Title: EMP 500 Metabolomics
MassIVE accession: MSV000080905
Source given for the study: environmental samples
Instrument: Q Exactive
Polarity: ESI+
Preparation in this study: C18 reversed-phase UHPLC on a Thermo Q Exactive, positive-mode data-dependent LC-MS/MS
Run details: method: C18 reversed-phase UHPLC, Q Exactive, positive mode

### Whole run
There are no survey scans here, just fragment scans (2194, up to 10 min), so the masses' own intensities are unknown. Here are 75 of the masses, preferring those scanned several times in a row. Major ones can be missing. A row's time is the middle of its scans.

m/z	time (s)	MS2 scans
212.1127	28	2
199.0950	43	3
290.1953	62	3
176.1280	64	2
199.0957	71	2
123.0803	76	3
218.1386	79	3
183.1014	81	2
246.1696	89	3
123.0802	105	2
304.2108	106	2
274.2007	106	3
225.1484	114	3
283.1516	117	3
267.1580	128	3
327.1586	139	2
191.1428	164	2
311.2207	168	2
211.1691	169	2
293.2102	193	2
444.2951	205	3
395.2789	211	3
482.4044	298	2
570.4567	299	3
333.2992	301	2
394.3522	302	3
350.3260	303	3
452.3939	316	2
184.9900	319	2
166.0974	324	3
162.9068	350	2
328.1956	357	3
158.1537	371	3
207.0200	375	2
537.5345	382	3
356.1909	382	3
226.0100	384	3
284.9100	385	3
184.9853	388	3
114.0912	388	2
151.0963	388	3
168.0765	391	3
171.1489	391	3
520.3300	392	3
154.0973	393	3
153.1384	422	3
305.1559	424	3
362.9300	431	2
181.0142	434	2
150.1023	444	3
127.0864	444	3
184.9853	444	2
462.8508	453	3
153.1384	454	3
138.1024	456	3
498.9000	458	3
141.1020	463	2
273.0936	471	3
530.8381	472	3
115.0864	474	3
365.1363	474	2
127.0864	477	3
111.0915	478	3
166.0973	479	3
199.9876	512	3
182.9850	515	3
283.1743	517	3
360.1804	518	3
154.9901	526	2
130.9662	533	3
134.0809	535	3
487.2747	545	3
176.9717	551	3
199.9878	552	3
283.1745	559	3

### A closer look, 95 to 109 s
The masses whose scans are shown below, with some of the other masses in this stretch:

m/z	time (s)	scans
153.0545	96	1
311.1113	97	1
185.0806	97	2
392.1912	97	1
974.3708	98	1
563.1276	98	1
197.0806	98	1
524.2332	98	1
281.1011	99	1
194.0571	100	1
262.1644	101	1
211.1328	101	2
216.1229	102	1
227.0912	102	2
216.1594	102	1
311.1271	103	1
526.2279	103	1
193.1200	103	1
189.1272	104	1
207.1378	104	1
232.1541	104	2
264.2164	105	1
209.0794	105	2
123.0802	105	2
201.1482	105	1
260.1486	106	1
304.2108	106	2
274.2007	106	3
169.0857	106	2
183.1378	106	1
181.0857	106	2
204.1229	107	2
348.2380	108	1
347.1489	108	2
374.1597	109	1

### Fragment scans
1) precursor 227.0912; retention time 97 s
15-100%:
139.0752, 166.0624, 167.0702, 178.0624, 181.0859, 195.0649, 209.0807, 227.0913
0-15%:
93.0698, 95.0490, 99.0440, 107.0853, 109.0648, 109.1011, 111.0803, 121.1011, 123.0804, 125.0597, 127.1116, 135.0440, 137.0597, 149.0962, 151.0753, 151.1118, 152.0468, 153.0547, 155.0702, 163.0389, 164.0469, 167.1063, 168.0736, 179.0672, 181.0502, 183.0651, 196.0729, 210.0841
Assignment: C11H15O5+; most likely C11H14O5 as [M+H]+. No structure assigned.
Peaks: 109.0648 C7H9O+; 109.1011 C8H13+; 123.0804 C8H11O+; 125.0597 C7H9O2+; 135.0440 C8H7O2+ (loss of C3H8O3); 137.0597 C8H9O2+ (loss of C3H6O3); 139.0752 C8H11O2+ (loss of C3H4O3); 149.0962 C10H13O+ (loss of CH2O4); 151.0753 C9H11O2+ (loss of C2H4O3); 155.0702 C8H11O3+ (loss of C3H4O2); 163.0389 C9H7O3+; 166.0624 C9H10O3+•; 167.0702 C9H11O3+ (loss of C2H4O2); 178.0624 C10H10O3+•; 181.0859 C10H13O3+ (loss of CH2O2); 183.0651 C9H11O4+ (loss of C2H4O); 195.0649 C10H11O4+ (loss of CH4O); 209.0807 C11H13O4+ (loss of H2O); 227.0913 C11H15O5+ (precursor)

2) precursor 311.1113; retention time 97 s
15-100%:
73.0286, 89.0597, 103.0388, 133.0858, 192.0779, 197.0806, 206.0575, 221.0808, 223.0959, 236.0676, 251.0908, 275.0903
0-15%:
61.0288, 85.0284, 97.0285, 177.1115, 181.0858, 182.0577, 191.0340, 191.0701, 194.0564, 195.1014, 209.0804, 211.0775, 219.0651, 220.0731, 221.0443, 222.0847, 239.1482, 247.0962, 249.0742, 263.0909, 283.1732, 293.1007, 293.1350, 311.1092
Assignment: Ion formula C15H19O7+; adduct and structure open.
Peaks: 61.0288 C2H5O2+; 73.0286 C3H5O2+; 85.0284 C4H5O2+; 89.0597 C4H9O2+; 97.0285 C5H5O2+; 103.0388 C4H7O3+; 133.0858 C6H13O3+; 181.0858 C10H13O3+; 191.0340 C10H7O4+; 191.0701 C11H11O3+; 192.0779 C11H12O3+•; 195.1014 C11H15O3+; 197.0806 C10H13O4+; 206.0575 C11H10O4+•; 209.0804 C11H13O4+; 219.0651 C12H11O4+ (loss of C3H8O3); 220.0731 C12H12O4+•; 221.0443 C11H9O5+ (loss of C4H10O2); 221.0808 C12H13O4+ (loss of C3H6O3); 223.0959 C12H15O4+ (loss of C3H4O3); 236.0676 C12H12O5+•; 247.0962 C14H15O4+ (loss of CH2O2 + H2O); 251.0908 C13H15O5+ (loss of C2H4O2); 263.0909 C14H15O5+ (loss of CH4O2); 275.0903 C15H15O5+ (loss of 2 H2O); 293.1007 C15H17O6+ (loss of H2O); 311.1092 C15H19O7+ (precursor)

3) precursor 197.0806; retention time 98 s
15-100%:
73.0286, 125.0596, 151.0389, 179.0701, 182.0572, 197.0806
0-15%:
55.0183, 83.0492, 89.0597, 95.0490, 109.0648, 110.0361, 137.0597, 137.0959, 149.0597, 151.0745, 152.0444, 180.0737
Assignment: Ion formula C10H13O4+; adduct and structure open.
Peaks: 73.0286 C3H5O2+; 125.0596 C7H9O2+ (loss of C3H4O2); 137.0597 C8H9O2+ (loss of C2H4O2); 151.0389 C8H7O3+ (loss of C2H6O); 151.0745 C9H11O2+ (loss of CH2O2); 179.0701 C10H11O3+ (loss of H2O); 182.0572 C9H10O4+•; 197.0806 C10H13O4+ (precursor)

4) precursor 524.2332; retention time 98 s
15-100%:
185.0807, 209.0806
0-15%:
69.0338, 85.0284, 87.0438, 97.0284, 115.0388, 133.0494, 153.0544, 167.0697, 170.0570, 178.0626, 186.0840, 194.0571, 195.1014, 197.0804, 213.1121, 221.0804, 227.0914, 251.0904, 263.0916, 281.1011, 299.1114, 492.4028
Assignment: C22H38NO13+; most likely C22H34O13 as [M+NH4]+. No structure assigned.
Peaks: 97.0284 C5H5O2+; 115.0388 C5H7O3+; 133.0494 C5H9O4+; 153.0544 C8H9O3+; 167.0697 C9H11O3+; 185.0807 C9H13O4+; 197.0804 C10H13O4+; 209.0806 C11H13O4+; 227.0914 C11H15O5+; 281.1011 C14H17O6+

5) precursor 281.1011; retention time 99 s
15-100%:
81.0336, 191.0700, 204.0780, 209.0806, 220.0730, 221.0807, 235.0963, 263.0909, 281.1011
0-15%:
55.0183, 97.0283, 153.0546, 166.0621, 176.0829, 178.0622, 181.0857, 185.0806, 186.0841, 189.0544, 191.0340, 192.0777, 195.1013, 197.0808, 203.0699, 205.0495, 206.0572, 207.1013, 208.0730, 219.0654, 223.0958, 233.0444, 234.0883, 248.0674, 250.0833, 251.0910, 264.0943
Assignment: Ion formula C14H17O6+; adduct and structure open.
Peaks: 55.0183 C3H3O+; 81.0336 C5H5O+; 97.0283 C5H5O2+; 153.0546 C8H9O3+; 181.0857 C10H13O3+; 185.0806 C9H13O4+ (loss of C5H4O2); 189.0544 C11H9O3+ (loss of C3H8O3); 191.0340 C10H7O4+ (loss of C4H10O2); 191.0700 C11H11O3+ (loss of C3H6O3); 192.0777 C11H12O3+•; 195.1013 C11H15O3+ (loss of C3H2O3); 197.0808 C10H13O4+ (loss of C4H4O2); 203.0699 C12H11O3+ (loss of C2H6O3); 204.0780 C12H12O3+•; 205.0495 C11H9O4+ (loss of C3H8O2); 206.0572 C11H10O4+•; 207.1013 C12H15O3+ (loss of C2H2O3); 209.0806 C11H13O4+ (loss of C3H4O2); 219.0654 C12H11O4+ (loss of C2H6O2); 220.0730 C12H12O4+•; 221.0807 C12H13O4+ (loss of C2H4O2); 223.0958 C12H15O4+ (loss of C2H2O2); 233.0444 C12H9O5+; 234.0883 C13H14O4+•; 235.0963 C13H15O4+ (loss of CH2O2); 251.0910 C13H15O5+ (loss of CH2O); 263.0909 C14H15O5+ (loss of H2O); 281.1011 C14H17O6+ (precursor)

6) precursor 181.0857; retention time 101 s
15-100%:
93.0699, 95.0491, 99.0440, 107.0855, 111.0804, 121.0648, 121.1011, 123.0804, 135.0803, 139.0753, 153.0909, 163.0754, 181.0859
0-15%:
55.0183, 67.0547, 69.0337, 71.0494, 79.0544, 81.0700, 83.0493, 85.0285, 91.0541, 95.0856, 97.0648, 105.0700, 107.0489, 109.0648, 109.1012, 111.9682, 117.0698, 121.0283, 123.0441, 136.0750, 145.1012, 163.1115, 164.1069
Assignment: Ion formula C10H13O3+; adduct and structure open.
Peaks: 55.0183 C3H3O+; 67.0547 C5H7+; 69.0337 C4H5O+; 71.0494 C4H7O+; 79.0544 C6H7+; 81.0700 C6H9+; 83.0493 C5H7O+ (loss of C5H6O2); 85.0285 C4H5O2+ (loss of C6H8O); 91.0541 C7H7+ (loss of C3H6O3); 93.0699 C7H9+ (loss of C3H4O3); 95.0491 C6H7O+ (loss of C4H6O2); 95.0856 C7H11+ (loss of C3H2O3); 97.0648 C6H9O+ (loss of C4H4O2); 99.0440 C5H7O2+ (loss of C5H6O); 105.0700 C8H9+ (loss of C2H4O3); 107.0489 C7H7O+ (loss of C3H6O2); 107.0855 C8H11+ (loss of C2H2O3); 109.0648 C7H9O+ (loss of C3H4O2); 109.1012 C8H13+ (loss of C2O3); 111.0804 C7H11O+ (loss of C3H2O2); 117.0698 C9H9+ (loss of CH2O2 + H2O); 121.0283 C7H5O2+ (loss of C3H8O); 121.0648 C8H9O+ (loss of C2H4O2); 123.0441 C7H7O2+ (loss of C3H6O); 123.0804 C8H11O+ (loss of C2H2O2); 135.0803 C9H11O+ (loss of CH2O2); 139.0753 C8H11O2+ (loss of C2H2O); 153.0909 C9H13O2+ (loss of CO); 163.0754 C10H11O2+ (loss of H2O); 181.0859 C10H13O3+ (precursor)

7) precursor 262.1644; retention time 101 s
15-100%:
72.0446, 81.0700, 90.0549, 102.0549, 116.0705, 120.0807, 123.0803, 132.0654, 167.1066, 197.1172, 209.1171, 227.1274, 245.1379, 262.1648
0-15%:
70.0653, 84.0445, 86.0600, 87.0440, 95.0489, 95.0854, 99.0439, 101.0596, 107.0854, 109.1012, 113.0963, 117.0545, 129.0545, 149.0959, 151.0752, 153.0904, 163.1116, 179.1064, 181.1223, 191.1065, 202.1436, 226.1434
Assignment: Ion formula C12H24NO5+; adduct and structure open.
Peaks: 81.0700 C6H9+; 87.0440 C4H7O2+; 95.0489 C6H7O+; 95.0854 C7H11+; 99.0439 C5H7O2+; 101.0596 C5H9O2+; 107.0854 C8H11+; 109.1012 C8H13+; 113.0963 C7H13O+; 117.0545 C5H9O3+; 123.0803 C8H11O+; 129.0545 C6H9O3+; 149.0959 C10H13O+; 151.0752 C9H11O2+; 153.0904 C9H13O2+; 163.1116 C11H15O+; 167.1066 C10H15O2+; 179.1064 C11H15O2+; 181.1223 C11H17O2+; 191.1065 C12H15O2+; 197.1172 C11H17O3+; 202.1436 C10H20NO3+ (loss of C2H4O2); 209.1171 C12H17O3+ (loss of 2 H2O + NH3); 226.1434 C12H20NO3+ (loss of 2 H2O); 227.1274 C12H19O4+ (loss of H2O + NH3); 245.1379 C12H21O5+ (loss of NH3); 262.1648 C12H24NO5+ (precursor)

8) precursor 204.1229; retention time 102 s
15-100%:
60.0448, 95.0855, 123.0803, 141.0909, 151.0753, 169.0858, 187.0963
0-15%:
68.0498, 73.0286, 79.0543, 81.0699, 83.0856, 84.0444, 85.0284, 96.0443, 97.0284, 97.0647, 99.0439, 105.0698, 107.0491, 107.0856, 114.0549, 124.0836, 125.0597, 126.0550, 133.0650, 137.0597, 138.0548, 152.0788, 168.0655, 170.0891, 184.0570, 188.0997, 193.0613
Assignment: Ion formula C9H18NO4+; adduct and structure open.
Peaks: 79.0543 C6H7+; 81.0699 C6H9+; 95.0855 C7H11+; 97.0284 C5H5O2+; 105.0698 C8H9+; 123.0803 C8H11O+; 141.0909 C8H13O2+ (loss of CH5NO2); 151.0753 C9H11O2+ (loss of 2 H2O + NH3); 169.0858 C9H13O3+ (loss of H2O + NH3); 187.0963 C9H15O4+ (loss of NH3)

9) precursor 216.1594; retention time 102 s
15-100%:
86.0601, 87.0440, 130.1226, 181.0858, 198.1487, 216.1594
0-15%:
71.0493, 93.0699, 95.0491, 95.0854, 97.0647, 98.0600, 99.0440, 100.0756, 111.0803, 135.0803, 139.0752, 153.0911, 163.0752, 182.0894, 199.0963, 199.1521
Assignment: C11H22NO3+; most likely C11H21NO3 as [M+H]+. No structure assigned.
Peaks: 86.0601 C4H8NO+; 87.0440 C4H7O2+; 95.0491 C6H7O+; 95.0854 C7H11+; 98.0600 C5H8NO+; 99.0440 C5H7O2+; 111.0803 C7H11O+; 130.1226 C7H16NO+ (loss of C4H6O2); 135.0803 C9H11O+; 139.0752 C8H11O2+; 198.1487 C11H20NO2+ (loss of H2O); 216.1594 C11H22NO3+ (precursor)

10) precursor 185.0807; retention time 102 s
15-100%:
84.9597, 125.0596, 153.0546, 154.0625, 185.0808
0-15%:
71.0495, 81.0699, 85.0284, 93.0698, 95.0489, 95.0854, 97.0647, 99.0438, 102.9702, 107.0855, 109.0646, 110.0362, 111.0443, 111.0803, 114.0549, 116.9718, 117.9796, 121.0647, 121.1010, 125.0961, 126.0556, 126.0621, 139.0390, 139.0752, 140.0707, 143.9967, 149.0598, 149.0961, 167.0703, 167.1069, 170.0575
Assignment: Ion formula C9H13O4+; adduct and structure open.
Peaks: 85.0284 C4H5O2+; 93.0698 C7H9+ (loss of C2H4O4); 97.0647 C6H9O+ (loss of C3H4O3); 107.0855 C8H11+ (loss of CH2O4); 109.0646 C7H9O+ (loss of C2H4O3); 121.0647 C8H9O+ (loss of CH2O2 + H2O); 125.0596 C7H9O2+ (loss of C2H4O2); 139.0390 C7H7O3+ (loss of C2H6O); 139.0752 C8H11O2+ (loss of CH2O2); 149.0598 C9H9O2+ (loss of 2 H2O); 153.0546 C8H9O3+ (loss of CH4O); 154.0625 C8H10O3+•; 185.0808 C9H13O4+ (precursor)

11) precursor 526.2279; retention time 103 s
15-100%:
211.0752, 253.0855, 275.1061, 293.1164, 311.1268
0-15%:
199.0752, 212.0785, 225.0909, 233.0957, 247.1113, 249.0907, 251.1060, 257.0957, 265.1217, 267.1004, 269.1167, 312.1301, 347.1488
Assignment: C25H36NO11+; most likely C25H32O11 as [M+NH4]+. No structure assigned.
Peaks: 211.0752 C14H11O2+; 225.0909 C15H13O2+; 251.1060 C17H15O2+; 253.0855 C16H13O3+; 257.0957 C19H13O+; 265.1217 C18H17O2+; 269.1167 C17H17O3+; 275.1061 C19H15O2+; 347.1488 C19H23O6+

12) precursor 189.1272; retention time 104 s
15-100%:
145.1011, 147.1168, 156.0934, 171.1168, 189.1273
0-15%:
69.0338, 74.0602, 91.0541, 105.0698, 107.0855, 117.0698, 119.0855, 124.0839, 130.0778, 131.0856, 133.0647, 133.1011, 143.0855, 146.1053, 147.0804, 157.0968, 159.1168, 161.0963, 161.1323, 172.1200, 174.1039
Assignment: Ion formula C13H17O+; adduct and structure open.
Peaks: 69.0338 C4H5O+; 105.0698 C8H9+ (loss of C5H8O); 117.0698 C9H9+ (loss of C4H8O); 119.0855 C9H11+ (loss of C4H6O); 131.0856 C10H11+ (loss of C3H6O); 133.0647 C9H9O+ (loss of C4H8); 143.0855 C11H11+ (loss of C2H6O); 145.1011 C11H13+ (loss of C2H4O); 147.0804 C10H11O+ (loss of C3H6); 147.1168 C11H15+ (loss of C2H2O); 156.0934 C12H12+•; 159.1168 C12H15+ (loss of CH2O); 171.1168 C13H15+ (loss of H2O); 189.1273 C13H17O+ (precursor)

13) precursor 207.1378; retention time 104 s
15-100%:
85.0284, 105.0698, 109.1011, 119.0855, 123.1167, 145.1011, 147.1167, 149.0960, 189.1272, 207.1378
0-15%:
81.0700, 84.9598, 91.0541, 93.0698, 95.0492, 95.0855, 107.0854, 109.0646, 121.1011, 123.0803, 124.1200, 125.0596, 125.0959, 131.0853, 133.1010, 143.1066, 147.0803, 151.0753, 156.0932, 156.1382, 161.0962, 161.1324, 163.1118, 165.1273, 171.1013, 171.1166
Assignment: Ion formula C13H19O2+; adduct and structure open.
Peaks: 81.0700 C6H9+; 85.0284 C4H5O2+; 91.0541 C7H7+; 93.0698 C7H9+; 95.0855 C7H11+; 105.0698 C8H9+; 107.0854 C8H11+; 109.0646 C7H9O+ (loss of C6H10O); 109.1011 C8H13+ (loss of C5H6O2); 119.0855 C9H11+ (loss of C4H8O2); 121.1011 C9H13+ (loss of C4H6O2); 123.0803 C8H11O+ (loss of C5H8O); 123.1167 C9H15+ (loss of C4H4O2); 125.0596 C7H9O2+ (loss of C6H10); 131.0853 C10H11+ (loss of C3H8O2); 143.1066 C8H15O2+ (loss of C5H4); 145.1011 C11H13+ (loss of C2H6O2); 147.0803 C10H11O+ (loss of C3H8O); 147.1167 C11H15+ (loss of C2H4O2); 149.0960 C10H13O+ (loss of C3H6O); 151.0753 C9H11O2+ (loss of C4H8); 161.0962 C11H13O+ (loss of C2H6O); 165.1273 C11H17O+ (loss of C2H2O); 171.1166 C13H15+ (loss of 2 H2O); 189.1272 C13H17O+ (loss of H2O); 207.1378 C13H19O2+ (precursor)

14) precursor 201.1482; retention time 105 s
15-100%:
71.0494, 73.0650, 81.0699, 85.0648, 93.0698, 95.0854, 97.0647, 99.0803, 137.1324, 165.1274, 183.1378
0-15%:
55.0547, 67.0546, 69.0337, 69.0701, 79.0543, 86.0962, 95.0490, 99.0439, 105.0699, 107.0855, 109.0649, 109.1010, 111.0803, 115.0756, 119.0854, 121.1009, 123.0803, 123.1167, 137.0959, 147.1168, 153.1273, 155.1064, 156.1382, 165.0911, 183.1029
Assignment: Ion formula C11H21O3+; adduct and structure open.
Peaks: 55.0547 C4H7+; 67.0546 C5H7+; 69.0337 C4H5O+; 69.0701 C5H9+; 71.0494 C4H7O+; 73.0650 C4H9O+; 79.0543 C6H7+; 81.0699 C6H9+; 85.0648 C5H9O+; 93.0698 C7H9+; 95.0490 C6H7O+; 95.0854 C7H11+; 97.0647 C6H9O+; 99.0439 C5H7O2+; 99.0803 C6H11O+; 105.0699 C8H9+; 107.0855 C8H11+; 109.0649 C7H9O+; 109.1010 C8H13+ (loss of C3H8O3); 111.0803 C7H11O+ (loss of C4H10O2); 115.0756 C6H11O2+ (loss of C5H10O); 119.0854 C9H11+; 121.1009 C9H13+; 123.0803 C8H11O+; 123.1167 C9H15+ (loss of C2H6O3); 137.0959 C9H13O+; 137.1324 C10H17+ (loss of CH2O2 + H2O); 147.1168 C11H15+ (loss of 3 H2O); 153.1273 C10H17O+ (loss of CH4O2); 155.1064 C9H15O2+ (loss of C2H6O); 165.1274 C11H17O+ (loss of 2 H2O); 183.1378 C11H19O2+ (loss of H2O)

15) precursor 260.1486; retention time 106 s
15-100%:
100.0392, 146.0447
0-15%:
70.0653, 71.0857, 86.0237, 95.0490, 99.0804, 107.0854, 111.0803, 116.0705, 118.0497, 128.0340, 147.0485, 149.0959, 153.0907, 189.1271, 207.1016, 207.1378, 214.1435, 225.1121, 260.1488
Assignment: C12H22NO5+; most likely C12H21NO5 as [M+H]+. No structure assigned. Class: Carboxylic acids and derivatives.
Peaks: 70.0653 C4H8N+; 86.0237 C3H4NO2+; 100.0392 C4H6NO2+; 111.0803 C7H11O+; 116.0705 C5H10NO2+; 118.0497 C4H8NO3+; 146.0447 C5H8NO4+; 149.0959 C10H13O+; 214.1435 C11H20NO3+ (loss of CH2O2); 260.1488 C12H22NO5+ (precursor)

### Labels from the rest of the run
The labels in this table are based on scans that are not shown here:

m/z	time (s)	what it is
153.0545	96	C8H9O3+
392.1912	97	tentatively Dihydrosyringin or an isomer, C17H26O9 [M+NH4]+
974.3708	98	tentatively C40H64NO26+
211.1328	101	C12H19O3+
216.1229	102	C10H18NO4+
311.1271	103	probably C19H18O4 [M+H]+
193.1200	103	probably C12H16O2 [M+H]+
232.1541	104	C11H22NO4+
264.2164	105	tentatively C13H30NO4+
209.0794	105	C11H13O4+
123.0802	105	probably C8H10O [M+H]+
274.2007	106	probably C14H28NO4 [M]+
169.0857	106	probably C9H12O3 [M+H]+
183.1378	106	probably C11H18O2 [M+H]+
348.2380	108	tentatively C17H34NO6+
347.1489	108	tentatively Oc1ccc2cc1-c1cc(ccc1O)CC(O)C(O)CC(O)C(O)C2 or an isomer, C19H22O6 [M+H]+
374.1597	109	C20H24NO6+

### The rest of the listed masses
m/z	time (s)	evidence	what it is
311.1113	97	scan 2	C15H19O7+
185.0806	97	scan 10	C9H13O4+
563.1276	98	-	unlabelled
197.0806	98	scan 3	C10H13O4+
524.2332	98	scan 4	probably C22H34O13 [M+NH4]+
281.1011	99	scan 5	C14H17O6+
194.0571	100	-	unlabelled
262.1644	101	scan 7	C12H24NO5+
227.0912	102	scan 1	probably C11H14O5 [M+H]+
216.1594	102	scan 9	probably C11H21NO3 [M+H]+
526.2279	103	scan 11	probably C25H32O11 [M+NH4]+
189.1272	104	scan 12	C13H17O+
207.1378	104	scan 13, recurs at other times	C13H19O2+ (perhaps background, or a peak's tail)
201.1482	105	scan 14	C11H21O3+
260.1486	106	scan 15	probably C12H21NO5 [M+H]+
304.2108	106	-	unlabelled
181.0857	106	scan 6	C10H13O3+
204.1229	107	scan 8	C9H18NO4+